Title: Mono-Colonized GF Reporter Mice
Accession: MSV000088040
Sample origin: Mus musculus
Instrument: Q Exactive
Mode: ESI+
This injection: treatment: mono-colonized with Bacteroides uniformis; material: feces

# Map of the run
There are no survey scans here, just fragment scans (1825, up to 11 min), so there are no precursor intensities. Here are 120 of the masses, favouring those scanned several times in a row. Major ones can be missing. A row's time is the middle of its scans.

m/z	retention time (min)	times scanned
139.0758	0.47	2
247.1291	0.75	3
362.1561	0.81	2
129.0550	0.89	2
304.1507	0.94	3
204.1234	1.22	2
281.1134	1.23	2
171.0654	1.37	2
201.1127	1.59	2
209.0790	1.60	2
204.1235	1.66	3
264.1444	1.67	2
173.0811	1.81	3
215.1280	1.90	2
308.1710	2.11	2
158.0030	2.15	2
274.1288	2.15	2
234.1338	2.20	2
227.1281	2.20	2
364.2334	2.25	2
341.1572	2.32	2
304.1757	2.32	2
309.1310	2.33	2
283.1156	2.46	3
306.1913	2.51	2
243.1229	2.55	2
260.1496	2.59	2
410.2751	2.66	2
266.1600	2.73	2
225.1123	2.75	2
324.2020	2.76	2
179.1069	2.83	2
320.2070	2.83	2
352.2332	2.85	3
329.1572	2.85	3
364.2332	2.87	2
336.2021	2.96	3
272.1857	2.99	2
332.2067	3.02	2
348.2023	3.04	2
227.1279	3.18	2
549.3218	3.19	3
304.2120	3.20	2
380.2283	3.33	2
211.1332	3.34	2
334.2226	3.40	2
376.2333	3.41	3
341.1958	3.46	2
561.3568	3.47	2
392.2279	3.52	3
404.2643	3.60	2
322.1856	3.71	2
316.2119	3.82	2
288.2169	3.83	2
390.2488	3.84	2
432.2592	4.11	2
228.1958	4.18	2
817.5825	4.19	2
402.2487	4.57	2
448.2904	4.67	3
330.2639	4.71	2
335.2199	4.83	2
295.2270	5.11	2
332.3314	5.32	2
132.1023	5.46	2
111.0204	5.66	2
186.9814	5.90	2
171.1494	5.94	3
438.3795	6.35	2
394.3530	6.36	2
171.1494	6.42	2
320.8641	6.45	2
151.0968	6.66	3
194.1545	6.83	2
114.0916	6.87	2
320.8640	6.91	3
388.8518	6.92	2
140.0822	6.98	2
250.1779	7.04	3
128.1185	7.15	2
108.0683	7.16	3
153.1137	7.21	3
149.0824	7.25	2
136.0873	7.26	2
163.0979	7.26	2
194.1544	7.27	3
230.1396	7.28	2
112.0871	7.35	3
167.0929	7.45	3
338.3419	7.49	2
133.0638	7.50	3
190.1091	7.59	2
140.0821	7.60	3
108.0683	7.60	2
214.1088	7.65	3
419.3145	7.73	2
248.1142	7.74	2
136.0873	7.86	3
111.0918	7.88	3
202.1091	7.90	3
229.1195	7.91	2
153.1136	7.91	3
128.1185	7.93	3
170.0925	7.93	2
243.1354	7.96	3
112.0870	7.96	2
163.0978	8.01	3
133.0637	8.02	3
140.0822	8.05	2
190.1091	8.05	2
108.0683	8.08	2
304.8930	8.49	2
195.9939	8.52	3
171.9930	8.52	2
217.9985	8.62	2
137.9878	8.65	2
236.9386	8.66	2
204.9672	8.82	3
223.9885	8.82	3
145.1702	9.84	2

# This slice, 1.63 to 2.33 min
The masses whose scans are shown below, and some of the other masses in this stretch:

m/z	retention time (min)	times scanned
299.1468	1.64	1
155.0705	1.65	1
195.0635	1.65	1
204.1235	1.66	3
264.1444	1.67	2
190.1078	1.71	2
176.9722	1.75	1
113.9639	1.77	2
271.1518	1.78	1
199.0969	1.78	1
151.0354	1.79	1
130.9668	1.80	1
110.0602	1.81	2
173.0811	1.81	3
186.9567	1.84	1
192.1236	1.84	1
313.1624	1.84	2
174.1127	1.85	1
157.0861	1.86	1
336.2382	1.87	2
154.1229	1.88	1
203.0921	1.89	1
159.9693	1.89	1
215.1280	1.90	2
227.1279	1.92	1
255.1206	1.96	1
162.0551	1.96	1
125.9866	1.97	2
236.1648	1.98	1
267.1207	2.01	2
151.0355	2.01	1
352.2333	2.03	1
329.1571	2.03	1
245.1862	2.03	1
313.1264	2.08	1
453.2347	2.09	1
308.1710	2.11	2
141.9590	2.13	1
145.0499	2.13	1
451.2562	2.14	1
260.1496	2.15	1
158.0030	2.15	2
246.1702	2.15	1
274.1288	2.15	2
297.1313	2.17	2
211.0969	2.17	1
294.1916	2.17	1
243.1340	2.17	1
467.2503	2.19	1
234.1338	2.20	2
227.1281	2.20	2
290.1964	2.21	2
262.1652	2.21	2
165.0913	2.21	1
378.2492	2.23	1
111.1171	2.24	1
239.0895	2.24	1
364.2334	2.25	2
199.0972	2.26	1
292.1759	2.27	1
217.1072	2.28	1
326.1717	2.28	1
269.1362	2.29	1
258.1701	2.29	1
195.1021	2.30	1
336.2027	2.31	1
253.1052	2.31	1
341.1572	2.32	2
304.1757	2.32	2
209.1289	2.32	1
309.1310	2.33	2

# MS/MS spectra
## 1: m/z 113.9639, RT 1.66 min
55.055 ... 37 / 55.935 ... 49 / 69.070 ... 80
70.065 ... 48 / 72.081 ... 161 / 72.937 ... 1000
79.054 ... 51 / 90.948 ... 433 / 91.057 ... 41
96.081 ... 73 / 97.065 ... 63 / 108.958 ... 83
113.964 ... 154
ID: Likely iron adduct ion: FeC2H4NO+. Confidence 0.97.

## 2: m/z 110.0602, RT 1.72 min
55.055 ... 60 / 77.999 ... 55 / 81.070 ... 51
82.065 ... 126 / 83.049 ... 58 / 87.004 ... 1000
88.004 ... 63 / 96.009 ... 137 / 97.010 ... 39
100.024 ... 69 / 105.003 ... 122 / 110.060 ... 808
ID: Tentative composition C6H8NO+. A better scan would help confirm this. Some main peaks are unassigned, so the spectrum may be mixed.

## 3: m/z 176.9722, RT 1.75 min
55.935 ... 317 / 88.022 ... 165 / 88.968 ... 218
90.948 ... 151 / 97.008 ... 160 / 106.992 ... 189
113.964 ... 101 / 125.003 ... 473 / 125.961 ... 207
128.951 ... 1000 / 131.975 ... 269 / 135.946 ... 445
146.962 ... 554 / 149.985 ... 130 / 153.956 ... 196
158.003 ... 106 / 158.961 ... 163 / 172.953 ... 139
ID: Reads as inorganic or metal-containing ion. Confidence 0.80.

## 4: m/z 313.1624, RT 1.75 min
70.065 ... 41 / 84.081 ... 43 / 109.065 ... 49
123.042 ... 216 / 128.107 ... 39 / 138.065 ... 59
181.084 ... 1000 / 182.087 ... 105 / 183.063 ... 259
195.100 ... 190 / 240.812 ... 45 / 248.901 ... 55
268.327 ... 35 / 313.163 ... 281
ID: Likely formula C14H26O6 ([M+Na]+, ion C14H26NaO6+). Confidence 0.86.
Fragment ions:
  313.163 C14H26NaO6+ precursor
  195.100 C9H16NaO3+
  183.063 C7H12NaO4+
  181.084 C8H14NaO3+
  123.042 C5H8NaO2+
  109.065 C7H9O+

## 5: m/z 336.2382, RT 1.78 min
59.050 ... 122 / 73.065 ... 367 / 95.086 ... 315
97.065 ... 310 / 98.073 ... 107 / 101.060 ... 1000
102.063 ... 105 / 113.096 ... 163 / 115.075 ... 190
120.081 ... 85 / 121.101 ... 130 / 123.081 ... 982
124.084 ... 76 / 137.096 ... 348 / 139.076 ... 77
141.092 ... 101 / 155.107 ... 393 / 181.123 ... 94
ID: Likely formula C16H30O6 ([M+NH4]+, ion C16H34NO6+). Confidence 0.87.
Fragment ions:
  181.123 C11H17O2+
  155.107 C9H15O2+
  141.092 C8H13O2+
  139.076 C8H11O2+
  137.096 C9H13O+
  115.075 C6H11O2+
  113.096 C7H13O+
  101.060 C5H9O2+
  97.065 C6H9O+
  95.086 C7H11+
  73.065 C4H9O+
  59.050 C3H7O+

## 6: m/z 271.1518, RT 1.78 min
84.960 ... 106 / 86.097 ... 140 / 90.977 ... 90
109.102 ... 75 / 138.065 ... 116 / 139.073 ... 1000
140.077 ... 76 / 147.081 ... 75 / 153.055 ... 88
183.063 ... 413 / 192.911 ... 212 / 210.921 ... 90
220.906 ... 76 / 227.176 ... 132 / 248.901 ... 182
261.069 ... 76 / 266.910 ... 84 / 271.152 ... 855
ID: Low-mass fragments fit 109.102 C8H13+, 86.097 C5H12N+.

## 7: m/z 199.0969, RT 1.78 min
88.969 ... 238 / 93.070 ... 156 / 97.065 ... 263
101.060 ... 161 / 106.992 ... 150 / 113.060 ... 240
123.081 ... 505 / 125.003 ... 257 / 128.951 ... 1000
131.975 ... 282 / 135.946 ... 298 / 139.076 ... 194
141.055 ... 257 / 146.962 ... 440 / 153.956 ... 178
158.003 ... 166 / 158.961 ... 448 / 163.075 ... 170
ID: Ion formula C10H15O4+; adduct and structure open. A better scan would help confirm this. Some main peaks are unassigned, so the spectrum may be mixed.

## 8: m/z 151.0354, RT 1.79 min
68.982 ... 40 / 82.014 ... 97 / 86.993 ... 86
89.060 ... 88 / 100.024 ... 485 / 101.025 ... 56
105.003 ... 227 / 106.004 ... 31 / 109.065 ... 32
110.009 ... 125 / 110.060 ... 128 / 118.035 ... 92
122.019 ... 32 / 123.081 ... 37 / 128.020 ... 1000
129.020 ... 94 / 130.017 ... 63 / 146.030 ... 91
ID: Likely magnesium adduct ion: MgC5H7N2O2+. Confidence 0.79.

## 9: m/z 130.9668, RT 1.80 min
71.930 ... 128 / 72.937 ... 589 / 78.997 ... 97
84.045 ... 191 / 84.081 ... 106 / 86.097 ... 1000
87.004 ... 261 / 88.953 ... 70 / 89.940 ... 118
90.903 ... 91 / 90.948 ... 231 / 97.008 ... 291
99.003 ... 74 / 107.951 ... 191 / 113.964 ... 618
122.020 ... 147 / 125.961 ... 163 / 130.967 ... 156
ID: Likely iron adduct ion: FeC2H5NO2+. Confidence 0.97.

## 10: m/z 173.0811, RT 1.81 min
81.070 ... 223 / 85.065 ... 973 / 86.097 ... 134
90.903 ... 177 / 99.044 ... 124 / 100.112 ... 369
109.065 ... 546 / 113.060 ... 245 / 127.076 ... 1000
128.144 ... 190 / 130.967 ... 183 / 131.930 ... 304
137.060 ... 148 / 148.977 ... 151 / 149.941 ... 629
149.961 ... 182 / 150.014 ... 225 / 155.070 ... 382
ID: Neutral losses: H2O to 155.070, CH2O2 to 127.076, C2H4O2 to 113.060, CH2O2 + H2O to 109.065. Low-mass fragments fit 155.070 C8H11O3+, 127.076 C7H11O2+, 113.060 C6H9O2+, 109.065 C7H9O+, 99.044 C5H7O2+, 85.065 C5H9O+, 81.070 C6H9+.

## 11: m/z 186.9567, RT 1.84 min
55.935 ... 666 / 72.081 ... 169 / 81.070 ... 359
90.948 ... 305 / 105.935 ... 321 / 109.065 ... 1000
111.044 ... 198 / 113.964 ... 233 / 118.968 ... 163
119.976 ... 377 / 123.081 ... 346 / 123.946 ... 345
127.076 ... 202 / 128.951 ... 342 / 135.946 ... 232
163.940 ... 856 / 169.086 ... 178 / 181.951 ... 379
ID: Reads as inorganic or metal-containing ion. Confidence 0.80.

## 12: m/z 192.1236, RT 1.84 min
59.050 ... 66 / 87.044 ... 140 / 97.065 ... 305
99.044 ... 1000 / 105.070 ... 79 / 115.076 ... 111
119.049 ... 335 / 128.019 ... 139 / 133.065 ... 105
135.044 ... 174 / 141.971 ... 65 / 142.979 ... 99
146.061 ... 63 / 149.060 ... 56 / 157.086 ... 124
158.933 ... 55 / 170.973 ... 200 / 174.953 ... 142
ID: Likely formula C8H14O4 ([M+NH4]+, ion C8H18NO4+). Confidence 0.76.
Fragment ions:
  157.086 C8H13O3+
  115.076 C6H11O2+
  99.044 C5H7O2+
  97.065 C6H9O+
  87.044 C4H7O2+
  59.050 C3H7O+

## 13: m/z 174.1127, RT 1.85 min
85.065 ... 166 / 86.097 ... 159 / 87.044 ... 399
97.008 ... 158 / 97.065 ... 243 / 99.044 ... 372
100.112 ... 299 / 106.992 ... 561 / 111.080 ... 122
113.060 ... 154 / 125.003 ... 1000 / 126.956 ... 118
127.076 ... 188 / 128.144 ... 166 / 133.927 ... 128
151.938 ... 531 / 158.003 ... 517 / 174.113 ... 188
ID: Ion formula C8H16NO3+; adduct and structure open. A better scan would help confirm this. Some main peaks are unassigned, so the spectrum may be mixed.

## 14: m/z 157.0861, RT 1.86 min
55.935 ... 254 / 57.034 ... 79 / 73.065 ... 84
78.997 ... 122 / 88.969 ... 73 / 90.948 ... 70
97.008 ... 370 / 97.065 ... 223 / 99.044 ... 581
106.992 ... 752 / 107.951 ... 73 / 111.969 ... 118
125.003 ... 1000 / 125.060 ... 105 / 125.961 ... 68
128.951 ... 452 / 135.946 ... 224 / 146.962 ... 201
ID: Tentative composition C8H13O3+. Some main peaks are unassigned, so the spectrum may be mixed.

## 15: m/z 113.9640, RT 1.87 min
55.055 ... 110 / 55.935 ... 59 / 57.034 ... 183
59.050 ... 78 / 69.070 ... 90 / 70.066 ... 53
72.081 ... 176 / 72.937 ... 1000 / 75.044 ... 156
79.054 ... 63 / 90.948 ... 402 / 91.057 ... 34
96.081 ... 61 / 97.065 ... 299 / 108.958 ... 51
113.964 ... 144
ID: Likely iron adduct ion: FeC2H4NO+. Confidence 0.97.

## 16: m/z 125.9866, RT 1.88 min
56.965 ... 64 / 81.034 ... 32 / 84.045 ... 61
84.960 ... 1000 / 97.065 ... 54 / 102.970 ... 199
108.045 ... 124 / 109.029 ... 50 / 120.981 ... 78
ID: Likely calcium adduct ion: CaC3H4NO2+. Confidence 0.65.

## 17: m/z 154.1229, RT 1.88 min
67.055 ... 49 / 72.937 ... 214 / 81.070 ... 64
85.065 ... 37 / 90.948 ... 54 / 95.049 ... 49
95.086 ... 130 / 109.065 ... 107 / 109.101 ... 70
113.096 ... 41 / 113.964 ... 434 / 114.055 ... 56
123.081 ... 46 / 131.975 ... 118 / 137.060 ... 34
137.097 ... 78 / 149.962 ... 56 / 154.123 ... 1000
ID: Tentative composition C9H16NO+.

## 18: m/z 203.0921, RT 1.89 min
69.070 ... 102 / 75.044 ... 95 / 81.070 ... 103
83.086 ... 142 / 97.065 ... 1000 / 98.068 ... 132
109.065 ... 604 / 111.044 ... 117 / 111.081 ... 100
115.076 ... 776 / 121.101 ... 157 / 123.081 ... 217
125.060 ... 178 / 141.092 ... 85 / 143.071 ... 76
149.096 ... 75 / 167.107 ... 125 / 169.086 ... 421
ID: Tentative composition C9H15O5+. This ion alone may not settle the call. Confidence 0.79.
Fragment ions:
  143.071 C7H11O3+
  141.092 C8H13O2+
  125.060 C7H9O2+
  115.076 C6H11O2+
  111.081 C7H11O+
  111.044 C6H7O2+
  109.065 C7H9O+
  97.065 C6H9O+
  83.086 C6H11+
  81.070 C6H9+
  75.044 C3H7O2+
  69.070 C5H9+

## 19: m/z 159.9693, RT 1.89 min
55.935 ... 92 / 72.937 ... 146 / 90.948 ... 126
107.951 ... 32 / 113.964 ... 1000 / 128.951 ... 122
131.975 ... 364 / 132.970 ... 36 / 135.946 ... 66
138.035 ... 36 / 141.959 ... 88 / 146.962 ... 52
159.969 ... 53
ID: Reads as inorganic or metal-containing ion. Confidence 0.80.

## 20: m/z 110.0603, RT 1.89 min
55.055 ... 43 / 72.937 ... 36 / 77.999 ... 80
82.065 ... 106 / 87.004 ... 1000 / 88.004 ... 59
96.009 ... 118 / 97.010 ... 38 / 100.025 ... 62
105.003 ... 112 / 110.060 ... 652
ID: Ion formula C6H8NO+; adduct and structure open. A better scan would help confirm this. Some main peaks are unassigned, so the spectrum may be mixed.

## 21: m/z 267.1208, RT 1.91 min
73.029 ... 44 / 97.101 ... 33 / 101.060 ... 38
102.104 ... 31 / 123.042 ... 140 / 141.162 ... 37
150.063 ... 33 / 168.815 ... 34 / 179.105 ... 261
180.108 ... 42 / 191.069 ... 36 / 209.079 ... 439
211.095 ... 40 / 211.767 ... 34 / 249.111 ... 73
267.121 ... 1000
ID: Likely formula C12H20O5 ([M+Na]+, ion C12H20NaO5+). Confidence 0.87.
Fragment ions:
  267.121 C12H20NaO5+ precursor
  249.111 C12H18NaO4+
  211.095 C9H16NaO4+
  209.079 C9H14NaO4+
  191.069 C9H12NaO3+
  179.105 C9H16NaO2+
  123.042 C5H8NaO2+
  101.060 C5H9O2+
  97.101 C7H13+
  73.029 C3H5O2+

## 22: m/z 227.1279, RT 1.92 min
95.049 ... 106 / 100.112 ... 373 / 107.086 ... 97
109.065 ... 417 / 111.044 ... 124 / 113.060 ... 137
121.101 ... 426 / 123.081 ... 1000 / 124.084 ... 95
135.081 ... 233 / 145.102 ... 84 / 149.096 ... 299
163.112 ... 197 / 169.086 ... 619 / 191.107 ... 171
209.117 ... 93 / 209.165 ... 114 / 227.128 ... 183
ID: Likely formula C12H18O4 ([M+H]+, ion C12H19O4+). Confidence 0.84.
Fragment ions:
  227.128 C12H19O4+ precursor
  209.117 C12H17O3+
  191.107 C12H15O2+
  169.086 C9H13O3+
  163.112 C11H15O+
  149.096 C10H13O+
  145.102 C11H13+
  135.081 C9H11O+
  113.060 C6H9O2+
  111.044 C6H7O2+
  109.065 C7H9O+
  107.086 C8H11+
  95.049 C6H7O+

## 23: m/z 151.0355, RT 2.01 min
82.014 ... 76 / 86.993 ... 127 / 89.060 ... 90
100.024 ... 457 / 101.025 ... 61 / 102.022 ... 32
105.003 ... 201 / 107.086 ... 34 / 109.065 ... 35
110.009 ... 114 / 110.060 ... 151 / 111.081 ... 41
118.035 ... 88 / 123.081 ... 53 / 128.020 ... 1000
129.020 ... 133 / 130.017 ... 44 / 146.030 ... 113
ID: Likely magnesium adduct ion: MgC5H7N2O2+. Confidence 0.79.

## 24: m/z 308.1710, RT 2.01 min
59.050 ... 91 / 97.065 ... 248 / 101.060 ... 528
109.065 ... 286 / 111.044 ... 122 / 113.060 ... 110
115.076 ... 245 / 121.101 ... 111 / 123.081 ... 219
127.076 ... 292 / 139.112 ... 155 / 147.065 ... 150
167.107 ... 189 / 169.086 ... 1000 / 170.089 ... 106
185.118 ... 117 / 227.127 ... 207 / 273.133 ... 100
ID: Likely formula C13H22O7 ([M+NH4]+, ion C13H26NO7+). Confidence 0.83.
Fragment ions:
  273.133 C13H21O6+
  227.127 C12H19O4+
  185.118 C10H17O3+
  169.086 C9H13O3+
  167.107 C10H15O2+
  147.065 C6H11O4+
  139.112 C9H15O+
  127.076 C7H11O2+
  115.076 C6H11O2+
  113.060 C6H9O2+
  111.044 C6H7O2+
  109.065 C7H9O+
  101.060 C5H9O2+
  97.065 C6H9O+
  59.050 C3H7O+

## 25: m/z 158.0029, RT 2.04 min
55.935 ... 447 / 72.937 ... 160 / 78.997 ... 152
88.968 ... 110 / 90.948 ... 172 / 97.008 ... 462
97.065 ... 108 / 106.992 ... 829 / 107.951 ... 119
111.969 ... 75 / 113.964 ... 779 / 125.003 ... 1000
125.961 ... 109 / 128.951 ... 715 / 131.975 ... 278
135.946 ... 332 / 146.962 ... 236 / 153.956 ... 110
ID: Reads as inorganic or metal-containing ion. Confidence 0.80.

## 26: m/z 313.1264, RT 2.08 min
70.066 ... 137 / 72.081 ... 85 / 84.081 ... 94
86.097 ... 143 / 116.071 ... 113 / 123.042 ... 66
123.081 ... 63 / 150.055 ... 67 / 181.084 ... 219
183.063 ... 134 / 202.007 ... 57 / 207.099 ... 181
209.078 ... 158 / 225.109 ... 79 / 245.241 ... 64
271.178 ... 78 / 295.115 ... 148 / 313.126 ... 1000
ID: Elutes with scan 24, and together they fit one molecule, C13H22O7, as [M+NH4]+ there and [M+Na]+ here. Without that clue: Neutral losses: H2O to 295.115, C5H8O4 to 181.084. Low-mass fragments fit 116.071 C5H10NO2+, 86.097 C5H12N+, 84.081 C5H10N+, 72.081 C4H10N+, 70.066 C4H8N+.

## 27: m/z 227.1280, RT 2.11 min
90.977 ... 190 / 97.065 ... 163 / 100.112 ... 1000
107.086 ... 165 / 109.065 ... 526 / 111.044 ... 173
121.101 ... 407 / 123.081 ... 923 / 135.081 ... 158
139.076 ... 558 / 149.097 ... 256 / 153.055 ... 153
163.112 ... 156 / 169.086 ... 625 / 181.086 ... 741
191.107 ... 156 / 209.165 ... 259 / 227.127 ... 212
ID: Neutral losses: 2 H2O to 191.107, C2H6O to 181.086, CH2O2 + H2O to 163.112. Low-mass fragments fit 163.112 C11H15O+, 153.055 C8H9O3+, 149.097 C10H13O+, 135.081 C9H11O+, 111.044 C6H7O2+, 109.065 C7H9O+, 107.086 C8H11+, 97.065 C6H9O+.

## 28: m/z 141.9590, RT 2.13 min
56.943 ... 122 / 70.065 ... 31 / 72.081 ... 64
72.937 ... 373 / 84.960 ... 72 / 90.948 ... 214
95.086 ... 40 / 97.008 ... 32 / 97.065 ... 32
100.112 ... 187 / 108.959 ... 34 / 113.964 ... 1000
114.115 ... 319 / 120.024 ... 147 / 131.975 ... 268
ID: Reads as inorganic or metal-containing ion. Confidence 0.80.

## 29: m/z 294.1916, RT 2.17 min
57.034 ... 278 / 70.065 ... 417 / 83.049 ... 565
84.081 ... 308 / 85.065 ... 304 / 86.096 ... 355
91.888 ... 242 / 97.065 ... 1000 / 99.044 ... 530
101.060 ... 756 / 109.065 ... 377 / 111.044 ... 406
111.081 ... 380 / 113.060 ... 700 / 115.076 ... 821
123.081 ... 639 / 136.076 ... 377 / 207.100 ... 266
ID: Tentative composition C13H28NO6+. Confidence 0.59.
Fragment ions:
  115.076 C6H11O2+
  113.060 C6H9O2+
  111.081 C7H11O+
  111.044 C6H7O2+
  109.065 C7H9O+
  101.060 C5H9O2+
  99.044 C5H7O2+
  97.065 C6H9O+
  85.065 C5H9O+
  83.049 C5H7O+
  57.034 C3H5O+

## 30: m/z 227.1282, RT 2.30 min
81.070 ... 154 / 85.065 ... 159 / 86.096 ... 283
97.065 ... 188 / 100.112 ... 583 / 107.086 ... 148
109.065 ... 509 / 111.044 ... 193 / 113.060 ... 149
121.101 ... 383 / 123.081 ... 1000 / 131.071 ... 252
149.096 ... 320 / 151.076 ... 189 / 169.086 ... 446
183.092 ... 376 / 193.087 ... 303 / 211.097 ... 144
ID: Neutral losses: C6H10O4 to 81.070. Low-mass fragments fit 149.096 C10H13O+, 131.071 C6H11O3+, 113.060 C6H9O2+, 111.044 C6H7O2+, 109.065 C7H9O+, 107.086 C8H11+, 97.065 C6H9O+, 86.096 C5H12N+, 85.065 C5H9O+, 81.070 C6H9+.

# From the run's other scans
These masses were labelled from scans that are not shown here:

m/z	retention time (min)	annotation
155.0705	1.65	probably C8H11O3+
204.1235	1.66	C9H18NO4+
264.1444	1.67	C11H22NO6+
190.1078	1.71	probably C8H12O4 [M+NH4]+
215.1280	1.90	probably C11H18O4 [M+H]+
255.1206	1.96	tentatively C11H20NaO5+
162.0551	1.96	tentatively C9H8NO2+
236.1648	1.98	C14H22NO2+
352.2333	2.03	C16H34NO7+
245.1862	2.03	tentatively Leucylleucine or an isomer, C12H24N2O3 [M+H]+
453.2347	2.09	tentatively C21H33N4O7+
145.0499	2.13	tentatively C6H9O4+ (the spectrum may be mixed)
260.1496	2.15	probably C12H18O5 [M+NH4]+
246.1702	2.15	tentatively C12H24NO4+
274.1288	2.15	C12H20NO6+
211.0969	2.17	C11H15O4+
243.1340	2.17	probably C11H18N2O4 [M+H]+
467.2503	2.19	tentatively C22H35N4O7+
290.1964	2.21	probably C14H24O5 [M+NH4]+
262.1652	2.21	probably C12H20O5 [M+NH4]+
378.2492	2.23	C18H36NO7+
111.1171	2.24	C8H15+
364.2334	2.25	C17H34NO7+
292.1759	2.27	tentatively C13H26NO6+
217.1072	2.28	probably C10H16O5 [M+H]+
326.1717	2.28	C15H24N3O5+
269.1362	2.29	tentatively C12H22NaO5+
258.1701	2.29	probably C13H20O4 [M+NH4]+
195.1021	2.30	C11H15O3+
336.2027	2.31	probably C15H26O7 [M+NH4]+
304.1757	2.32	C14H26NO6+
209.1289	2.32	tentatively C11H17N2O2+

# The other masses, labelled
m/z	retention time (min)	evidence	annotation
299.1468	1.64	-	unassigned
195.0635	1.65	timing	probably [M+Na]+ of the molecule that gives 190.1078 (C8H12O4)
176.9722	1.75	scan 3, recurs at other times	probably an inorganic or metal-containing ion (perhaps background, or a peak's tail)
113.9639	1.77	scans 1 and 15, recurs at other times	probably an iron adduct ion (perhaps background, or a peak's tail)
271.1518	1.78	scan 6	unassigned
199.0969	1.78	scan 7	probably C10H15O4+ (the spectrum may be mixed)
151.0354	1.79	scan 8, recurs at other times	probably a magnesium adduct ion (perhaps background, or a peak's tail)
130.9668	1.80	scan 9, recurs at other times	probably an iron adduct ion (perhaps background, or a peak's tail)
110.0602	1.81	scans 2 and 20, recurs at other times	tentatively C6H8NO+ (the spectrum may be mixed) (perhaps background, or a peak's tail)
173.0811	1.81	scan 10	unassigned
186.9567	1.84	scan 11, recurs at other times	probably an inorganic or metal-containing ion (perhaps background, or a peak's tail)
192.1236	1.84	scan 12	probably C8H14O4 [M+NH4]+
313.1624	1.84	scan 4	probably C14H26O6 [M+Na]+
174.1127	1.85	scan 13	probably C8H16NO3+ (the spectrum may be mixed)
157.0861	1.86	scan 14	tentatively C8H13O3+ (the spectrum may be mixed)
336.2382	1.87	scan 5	probably C16H30O6 [M+NH4]+
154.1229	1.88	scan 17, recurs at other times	tentatively C9H16NO+ (perhaps background, or a peak's tail)
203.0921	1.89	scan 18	tentatively C9H15O5+
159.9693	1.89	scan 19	probably an inorganic or metal-containing ion
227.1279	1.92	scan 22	probably C12H18O4 [M+H]+
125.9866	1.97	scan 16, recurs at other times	probably a calcium adduct ion (perhaps background, or a peak's tail)
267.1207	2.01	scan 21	probably C12H20O5 [M+Na]+
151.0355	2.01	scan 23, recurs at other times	probably a magnesium adduct ion (perhaps background, or a peak's tail)
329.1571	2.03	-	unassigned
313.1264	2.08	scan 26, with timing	probably [M+Na]+ of the molecule that gives 308.1710 (C13H22O7)
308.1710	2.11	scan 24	probably C13H22O7 [M+NH4]+
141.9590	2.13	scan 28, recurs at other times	probably an inorganic or metal-containing ion (perhaps background, or a peak's tail)
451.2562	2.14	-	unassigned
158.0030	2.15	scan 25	probably an inorganic or metal-containing ion
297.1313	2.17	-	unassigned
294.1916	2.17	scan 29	tentatively C13H28NO6+
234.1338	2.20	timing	probably [M+NH4]+ of the molecule that gives 217.1072 (C10H16O5)
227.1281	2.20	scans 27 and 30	unassigned
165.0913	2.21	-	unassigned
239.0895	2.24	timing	probably [M+Na]+ of the molecule that gives 217.1072 (C10H16O5)
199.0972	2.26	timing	probably [M+H-H2O]+ of the molecule that gives 217.1072 (C10H16O5)
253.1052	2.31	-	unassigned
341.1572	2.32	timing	probably [M+Na]+ of the molecule that gives 336.2027 (C15H26O7)
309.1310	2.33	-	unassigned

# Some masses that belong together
- At 1.71 min, 2 masses probably come from one molecule, C8H12O4: 190.1078 [M+NH4]+ and 195.0635 [M+Na]+.
- At 2.11 min, 2 masses probably come from one molecule, C13H22O7: 308.1710 [M+NH4]+ and 313.1264 [M+Na]+.
- At 2.28 min, 4 masses probably come from one molecule, C10H16O5: 217.1072 [M+H]+, 239.0895 [M+Na]+, 234.1338 [M+NH4]+ and 199.0972 [M+H-H2O]+.
- At 2.31 min, 2 masses probably come from one molecule, C15H26O7: 336.2027 [M+NH4]+ and 341.1572 [M+Na]+.